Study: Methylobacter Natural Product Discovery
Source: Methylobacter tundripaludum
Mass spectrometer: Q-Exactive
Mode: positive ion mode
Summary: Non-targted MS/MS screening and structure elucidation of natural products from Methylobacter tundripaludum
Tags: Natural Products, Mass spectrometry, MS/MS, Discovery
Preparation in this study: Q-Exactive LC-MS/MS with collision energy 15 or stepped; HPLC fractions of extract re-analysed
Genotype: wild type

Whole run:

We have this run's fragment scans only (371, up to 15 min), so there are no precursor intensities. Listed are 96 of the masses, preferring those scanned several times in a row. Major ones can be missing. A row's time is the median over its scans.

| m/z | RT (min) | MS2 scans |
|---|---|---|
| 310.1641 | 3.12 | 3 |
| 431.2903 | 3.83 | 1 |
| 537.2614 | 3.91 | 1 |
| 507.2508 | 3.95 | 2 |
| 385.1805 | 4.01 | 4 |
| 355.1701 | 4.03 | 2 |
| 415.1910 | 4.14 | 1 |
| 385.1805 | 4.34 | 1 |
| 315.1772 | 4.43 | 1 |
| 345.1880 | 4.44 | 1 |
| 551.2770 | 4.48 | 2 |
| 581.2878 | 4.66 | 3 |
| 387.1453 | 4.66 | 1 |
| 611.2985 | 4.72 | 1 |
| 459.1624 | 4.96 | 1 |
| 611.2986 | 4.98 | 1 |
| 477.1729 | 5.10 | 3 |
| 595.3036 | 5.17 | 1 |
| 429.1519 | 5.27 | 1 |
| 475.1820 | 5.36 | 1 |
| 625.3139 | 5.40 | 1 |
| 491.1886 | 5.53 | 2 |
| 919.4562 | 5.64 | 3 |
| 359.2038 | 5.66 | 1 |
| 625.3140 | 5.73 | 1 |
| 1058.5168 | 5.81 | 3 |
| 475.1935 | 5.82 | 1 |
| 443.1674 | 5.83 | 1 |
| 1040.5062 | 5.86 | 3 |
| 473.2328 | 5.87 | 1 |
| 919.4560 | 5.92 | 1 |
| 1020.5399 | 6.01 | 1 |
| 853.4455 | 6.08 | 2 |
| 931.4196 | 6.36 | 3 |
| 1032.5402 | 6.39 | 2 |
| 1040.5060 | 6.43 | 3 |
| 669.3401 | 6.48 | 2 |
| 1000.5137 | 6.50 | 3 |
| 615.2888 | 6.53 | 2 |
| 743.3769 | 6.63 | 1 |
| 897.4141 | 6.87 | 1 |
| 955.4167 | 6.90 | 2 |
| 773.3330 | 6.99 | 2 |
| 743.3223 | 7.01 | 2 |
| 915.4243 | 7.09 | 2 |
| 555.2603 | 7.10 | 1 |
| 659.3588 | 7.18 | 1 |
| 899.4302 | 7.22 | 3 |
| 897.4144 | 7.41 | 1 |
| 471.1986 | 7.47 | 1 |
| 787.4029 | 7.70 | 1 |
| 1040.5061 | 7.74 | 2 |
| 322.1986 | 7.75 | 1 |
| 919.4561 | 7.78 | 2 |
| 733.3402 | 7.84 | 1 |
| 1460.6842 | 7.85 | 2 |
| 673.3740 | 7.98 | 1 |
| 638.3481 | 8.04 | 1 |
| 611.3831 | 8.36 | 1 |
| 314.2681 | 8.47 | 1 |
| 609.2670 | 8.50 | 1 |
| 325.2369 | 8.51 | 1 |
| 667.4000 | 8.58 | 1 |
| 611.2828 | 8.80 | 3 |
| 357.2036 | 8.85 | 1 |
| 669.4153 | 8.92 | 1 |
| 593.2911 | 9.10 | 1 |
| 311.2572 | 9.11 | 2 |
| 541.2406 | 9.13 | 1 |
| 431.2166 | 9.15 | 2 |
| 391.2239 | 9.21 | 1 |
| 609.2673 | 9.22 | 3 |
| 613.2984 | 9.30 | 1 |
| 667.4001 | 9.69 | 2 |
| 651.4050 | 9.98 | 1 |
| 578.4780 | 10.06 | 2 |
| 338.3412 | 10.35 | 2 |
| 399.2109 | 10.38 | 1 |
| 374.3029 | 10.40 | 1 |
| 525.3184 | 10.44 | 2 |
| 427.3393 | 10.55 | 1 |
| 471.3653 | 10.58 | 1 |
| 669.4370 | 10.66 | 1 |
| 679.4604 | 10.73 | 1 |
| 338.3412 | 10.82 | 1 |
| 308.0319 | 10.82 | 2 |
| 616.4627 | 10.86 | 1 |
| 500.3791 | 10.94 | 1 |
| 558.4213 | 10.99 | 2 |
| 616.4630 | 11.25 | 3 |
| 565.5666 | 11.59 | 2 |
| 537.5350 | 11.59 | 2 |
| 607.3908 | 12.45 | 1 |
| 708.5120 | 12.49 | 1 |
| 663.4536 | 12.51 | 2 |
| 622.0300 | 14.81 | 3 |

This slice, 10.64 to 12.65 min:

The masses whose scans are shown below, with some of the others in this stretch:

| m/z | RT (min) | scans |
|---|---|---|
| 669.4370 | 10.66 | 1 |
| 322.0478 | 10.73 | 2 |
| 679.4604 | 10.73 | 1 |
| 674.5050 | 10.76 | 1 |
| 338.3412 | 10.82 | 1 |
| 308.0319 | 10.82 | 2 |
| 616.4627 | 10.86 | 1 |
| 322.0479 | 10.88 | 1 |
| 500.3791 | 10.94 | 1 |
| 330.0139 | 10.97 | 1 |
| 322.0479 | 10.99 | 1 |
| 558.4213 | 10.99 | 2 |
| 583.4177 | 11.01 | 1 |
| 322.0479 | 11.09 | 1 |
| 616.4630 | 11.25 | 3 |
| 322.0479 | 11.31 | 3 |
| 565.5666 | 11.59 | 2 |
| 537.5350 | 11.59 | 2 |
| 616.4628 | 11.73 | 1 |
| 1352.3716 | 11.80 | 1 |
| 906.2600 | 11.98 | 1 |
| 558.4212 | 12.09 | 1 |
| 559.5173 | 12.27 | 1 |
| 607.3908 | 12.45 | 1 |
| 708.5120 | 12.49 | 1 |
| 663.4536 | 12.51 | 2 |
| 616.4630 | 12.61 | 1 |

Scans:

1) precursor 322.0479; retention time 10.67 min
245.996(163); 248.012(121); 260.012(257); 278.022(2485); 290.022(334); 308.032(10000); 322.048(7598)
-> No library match. No formula scored well.

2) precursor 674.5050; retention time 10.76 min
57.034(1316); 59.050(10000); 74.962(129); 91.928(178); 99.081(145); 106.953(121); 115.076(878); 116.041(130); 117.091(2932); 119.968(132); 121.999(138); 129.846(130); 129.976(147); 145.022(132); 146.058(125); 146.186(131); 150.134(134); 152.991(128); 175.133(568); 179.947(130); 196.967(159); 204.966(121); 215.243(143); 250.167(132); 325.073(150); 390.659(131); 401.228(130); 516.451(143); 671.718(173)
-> Best structure, with high confidence: PPG (11), CC(O)COC(C)COC(C)COC(C)COC(C)COC(C)COC(C)COC(C)COC(C)COC(C)COC(C)CO (C33H68O12, [M+NH4]+). Likely class: Organooxygen compounds.
Ranked candidates for C33H68O12 [M+NH4]+: PPG (11), CC(O)COC(C)COC(C)COC(C)COC(C)COC(C)COC(C)COC(C)COC(C)COC(C)COC(C)CO 0.92; none of these 0.08
Peak assignments: m/z 175.133 C9H19O3+; m/z 117.091 C6H13O2+; m/z 115.076 C6H11O2+; m/z 59.050 C3H7O+; m/z 57.034 C3H5O+

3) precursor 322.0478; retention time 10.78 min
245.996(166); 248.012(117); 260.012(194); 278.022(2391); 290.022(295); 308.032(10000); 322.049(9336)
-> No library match. Tentative formulas, best first: C14H13NO6P+, score 0.08.

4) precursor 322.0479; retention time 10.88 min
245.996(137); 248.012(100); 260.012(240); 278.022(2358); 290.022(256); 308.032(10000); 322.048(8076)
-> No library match. No formula scored well.

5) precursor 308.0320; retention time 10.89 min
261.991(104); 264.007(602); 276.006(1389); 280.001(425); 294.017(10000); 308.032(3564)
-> Tentative composition C14H11ClNO5+.
Peak assignments: m/z 308.032 C14H11ClNO5+ (precursor); m/z 294.017 C13H9ClNO5+ loss of CH2; m/z 280.001 C12H7ClNO5+ loss of C2H4; m/z 276.006 C13H7ClNO4+ loss of CH4O; m/z 264.007 C12H7ClNO4+ loss of C2H4O

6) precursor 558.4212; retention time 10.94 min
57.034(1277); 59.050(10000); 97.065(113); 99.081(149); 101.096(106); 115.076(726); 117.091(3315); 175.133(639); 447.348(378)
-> Best structure, with high confidence: PPG (9), CC(O)COC(C)COC(C)COC(C)COC(C)COC(C)COC(C)COC(C)COC(C)CO (C27H56O10, [M+NH4]+). Likely class: Organooxygen compounds.
Ranked candidates for C27H56O10 [M+NH4]+: PPG (9), CC(O)COC(C)COC(C)COC(C)COC(C)COC(C)COC(C)COC(C)COC(C)CO 0.97; none of these 0.03
Peak assignments: m/z 175.133 C9H19O3+; m/z 117.091 C6H13O2+; m/z 115.076 C6H11O2+; m/z 59.050 C3H7O+; m/z 57.034 C3H5O+

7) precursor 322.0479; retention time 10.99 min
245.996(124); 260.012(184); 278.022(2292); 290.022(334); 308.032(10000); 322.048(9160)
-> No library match. No formula scored well.

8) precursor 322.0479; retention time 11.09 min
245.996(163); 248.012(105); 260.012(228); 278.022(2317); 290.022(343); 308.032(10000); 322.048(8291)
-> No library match. No formula scored well.

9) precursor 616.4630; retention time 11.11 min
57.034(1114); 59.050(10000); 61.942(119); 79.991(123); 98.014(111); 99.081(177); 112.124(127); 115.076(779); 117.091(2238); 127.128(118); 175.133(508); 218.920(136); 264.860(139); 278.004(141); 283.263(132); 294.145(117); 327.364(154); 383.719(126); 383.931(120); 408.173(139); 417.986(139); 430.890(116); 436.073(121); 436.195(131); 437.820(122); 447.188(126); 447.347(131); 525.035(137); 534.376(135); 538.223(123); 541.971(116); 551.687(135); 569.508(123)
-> [M+NH4]+ of C30H62O11, probably PPG (10), CC(O)COC(C)COC(C)COC(C)COC(C)COC(C)COC(C)COC(C)COC(C)COC(C)CO. Likely class: Organooxygen compounds.
Ranked candidates for C30H62O11 [M+NH4]+: PPG (10), CC(O)COC(C)COC(C)COC(C)COC(C)COC(C)COC(C)COC(C)COC(C)COC(C)CO 0.70; CC(O)COC(C)COC(C)COC(C)COC(C)COCC(C)OCC(C)OCC(C)OCC(C)OCC(C)O 0.06; none of these 0.24
Peak assignments: m/z 175.133 C9H19O3+; m/z 117.091 C6H13O2+; m/z 115.076 C6H11O2+; m/z 59.050 C3H7O+; m/z 57.034 C3H5O+

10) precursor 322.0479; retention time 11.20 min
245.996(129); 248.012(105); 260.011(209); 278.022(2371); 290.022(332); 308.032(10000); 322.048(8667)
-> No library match. No formula scored well.

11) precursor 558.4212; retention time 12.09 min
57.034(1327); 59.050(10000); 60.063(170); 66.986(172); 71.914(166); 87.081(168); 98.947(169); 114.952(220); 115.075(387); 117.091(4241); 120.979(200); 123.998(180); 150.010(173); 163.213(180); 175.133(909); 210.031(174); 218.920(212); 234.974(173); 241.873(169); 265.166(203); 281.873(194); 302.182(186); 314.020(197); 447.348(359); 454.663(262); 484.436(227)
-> Best structure, with high confidence: PPG (9), CC(O)COC(C)COC(C)COC(C)COC(C)COC(C)COC(C)COC(C)COC(C)CO (C27H56O10, [M+NH4]+). Likely class: Organooxygen compounds.
Ranked candidates for C27H56O10 [M+NH4]+: PPG (9), CC(O)COC(C)COC(C)COC(C)COC(C)COC(C)COC(C)COC(C)COC(C)CO 0.96; none of these 0.04
Peak assignments: m/z 175.133 C9H19O3+; m/z 117.091 C6H13O2+; m/z 59.050 C3H7O+; m/z 57.034 C3H5O+

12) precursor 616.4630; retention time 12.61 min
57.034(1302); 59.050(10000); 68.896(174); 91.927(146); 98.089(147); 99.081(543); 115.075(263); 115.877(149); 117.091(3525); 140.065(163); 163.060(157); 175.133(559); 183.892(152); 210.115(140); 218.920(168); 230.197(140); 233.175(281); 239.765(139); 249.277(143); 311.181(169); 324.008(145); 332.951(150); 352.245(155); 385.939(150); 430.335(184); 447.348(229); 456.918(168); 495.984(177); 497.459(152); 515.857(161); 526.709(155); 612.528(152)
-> [M+NH4]+ of C30H62O11: PPG (10), CC(O)COC(C)COC(C)COC(C)COC(C)COC(C)COC(C)COC(C)COC(C)COC(C)CO, or an isomer much like it. Likely class: Organooxygen compounds.
Ranked candidates for C30H62O11 [M+NH4]+: PPG (10), CC(O)COC(C)COC(C)COC(C)COC(C)COC(C)COC(C)COC(C)COC(C)COC(C)CO 0.40; CC(O)COC(C)COC(C)COC(C)COC(C)COCC(C)OCC(C)OCC(C)OCC(C)OCC(C)O 0.06; none of these 0.54
Peak assignments: m/z 175.133 C9H19O3+; m/z 117.091 C6H13O2+; m/z 99.081 C6H11O+; m/z 59.050 C3H7O+; m/z 57.034 C3H5O+

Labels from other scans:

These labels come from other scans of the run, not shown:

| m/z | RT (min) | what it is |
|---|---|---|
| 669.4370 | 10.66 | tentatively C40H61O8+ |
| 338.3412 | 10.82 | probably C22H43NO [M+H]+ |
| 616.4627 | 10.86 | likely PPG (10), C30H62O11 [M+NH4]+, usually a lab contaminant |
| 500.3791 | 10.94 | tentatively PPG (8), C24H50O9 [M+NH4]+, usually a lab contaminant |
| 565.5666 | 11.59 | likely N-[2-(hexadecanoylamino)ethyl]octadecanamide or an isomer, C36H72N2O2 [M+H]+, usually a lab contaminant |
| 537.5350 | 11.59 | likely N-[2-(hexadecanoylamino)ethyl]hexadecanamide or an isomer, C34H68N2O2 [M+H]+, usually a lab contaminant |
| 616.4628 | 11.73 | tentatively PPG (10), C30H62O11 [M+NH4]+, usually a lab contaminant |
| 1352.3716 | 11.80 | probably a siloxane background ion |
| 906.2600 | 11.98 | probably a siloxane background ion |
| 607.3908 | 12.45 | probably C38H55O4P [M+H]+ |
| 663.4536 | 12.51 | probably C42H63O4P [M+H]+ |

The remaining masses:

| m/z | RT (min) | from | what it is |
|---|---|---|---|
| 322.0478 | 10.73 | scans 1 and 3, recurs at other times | unknown (perhaps background, or a peak's tail) |
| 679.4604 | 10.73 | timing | probably [M+Na]+ of the molecule that gives 674.5050 (PPG (11)), usually a lab contaminant |
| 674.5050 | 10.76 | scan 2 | PPG (11), C33H68O12 [M+NH4]+, usually a lab contaminant |
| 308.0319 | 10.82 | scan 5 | tentatively C14H11ClNO5+ |
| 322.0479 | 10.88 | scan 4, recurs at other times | unknown (perhaps background, or a peak's tail) |
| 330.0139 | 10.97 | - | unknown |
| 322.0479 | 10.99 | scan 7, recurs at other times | unknown (perhaps background, or a peak's tail) |
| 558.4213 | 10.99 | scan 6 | PPG (9), C27H56O10 [M+NH4]+, usually a lab contaminant |
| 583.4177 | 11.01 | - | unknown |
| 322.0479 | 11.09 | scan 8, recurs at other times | unknown (perhaps background, or a peak's tail) |
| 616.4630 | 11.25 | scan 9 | likely PPG (10), C30H62O11 [M+NH4]+, usually a lab contaminant |
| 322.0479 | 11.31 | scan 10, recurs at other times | unknown (perhaps background, or a peak's tail) |
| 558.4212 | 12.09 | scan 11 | PPG (9), C27H56O10 [M+NH4]+, usually a lab contaminant |
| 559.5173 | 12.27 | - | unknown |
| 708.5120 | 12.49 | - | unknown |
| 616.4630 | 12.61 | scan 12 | PPG (10) or an isomer, C30H62O11 [M+NH4]+, usually a lab contaminant |

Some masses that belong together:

- At 10.76 min, 2 masses probably come from one molecule, PPG (11) (C33H68O12), usually a lab contaminant: 674.5050 [M+NH4]+ and 679.4604 [M+Na]+.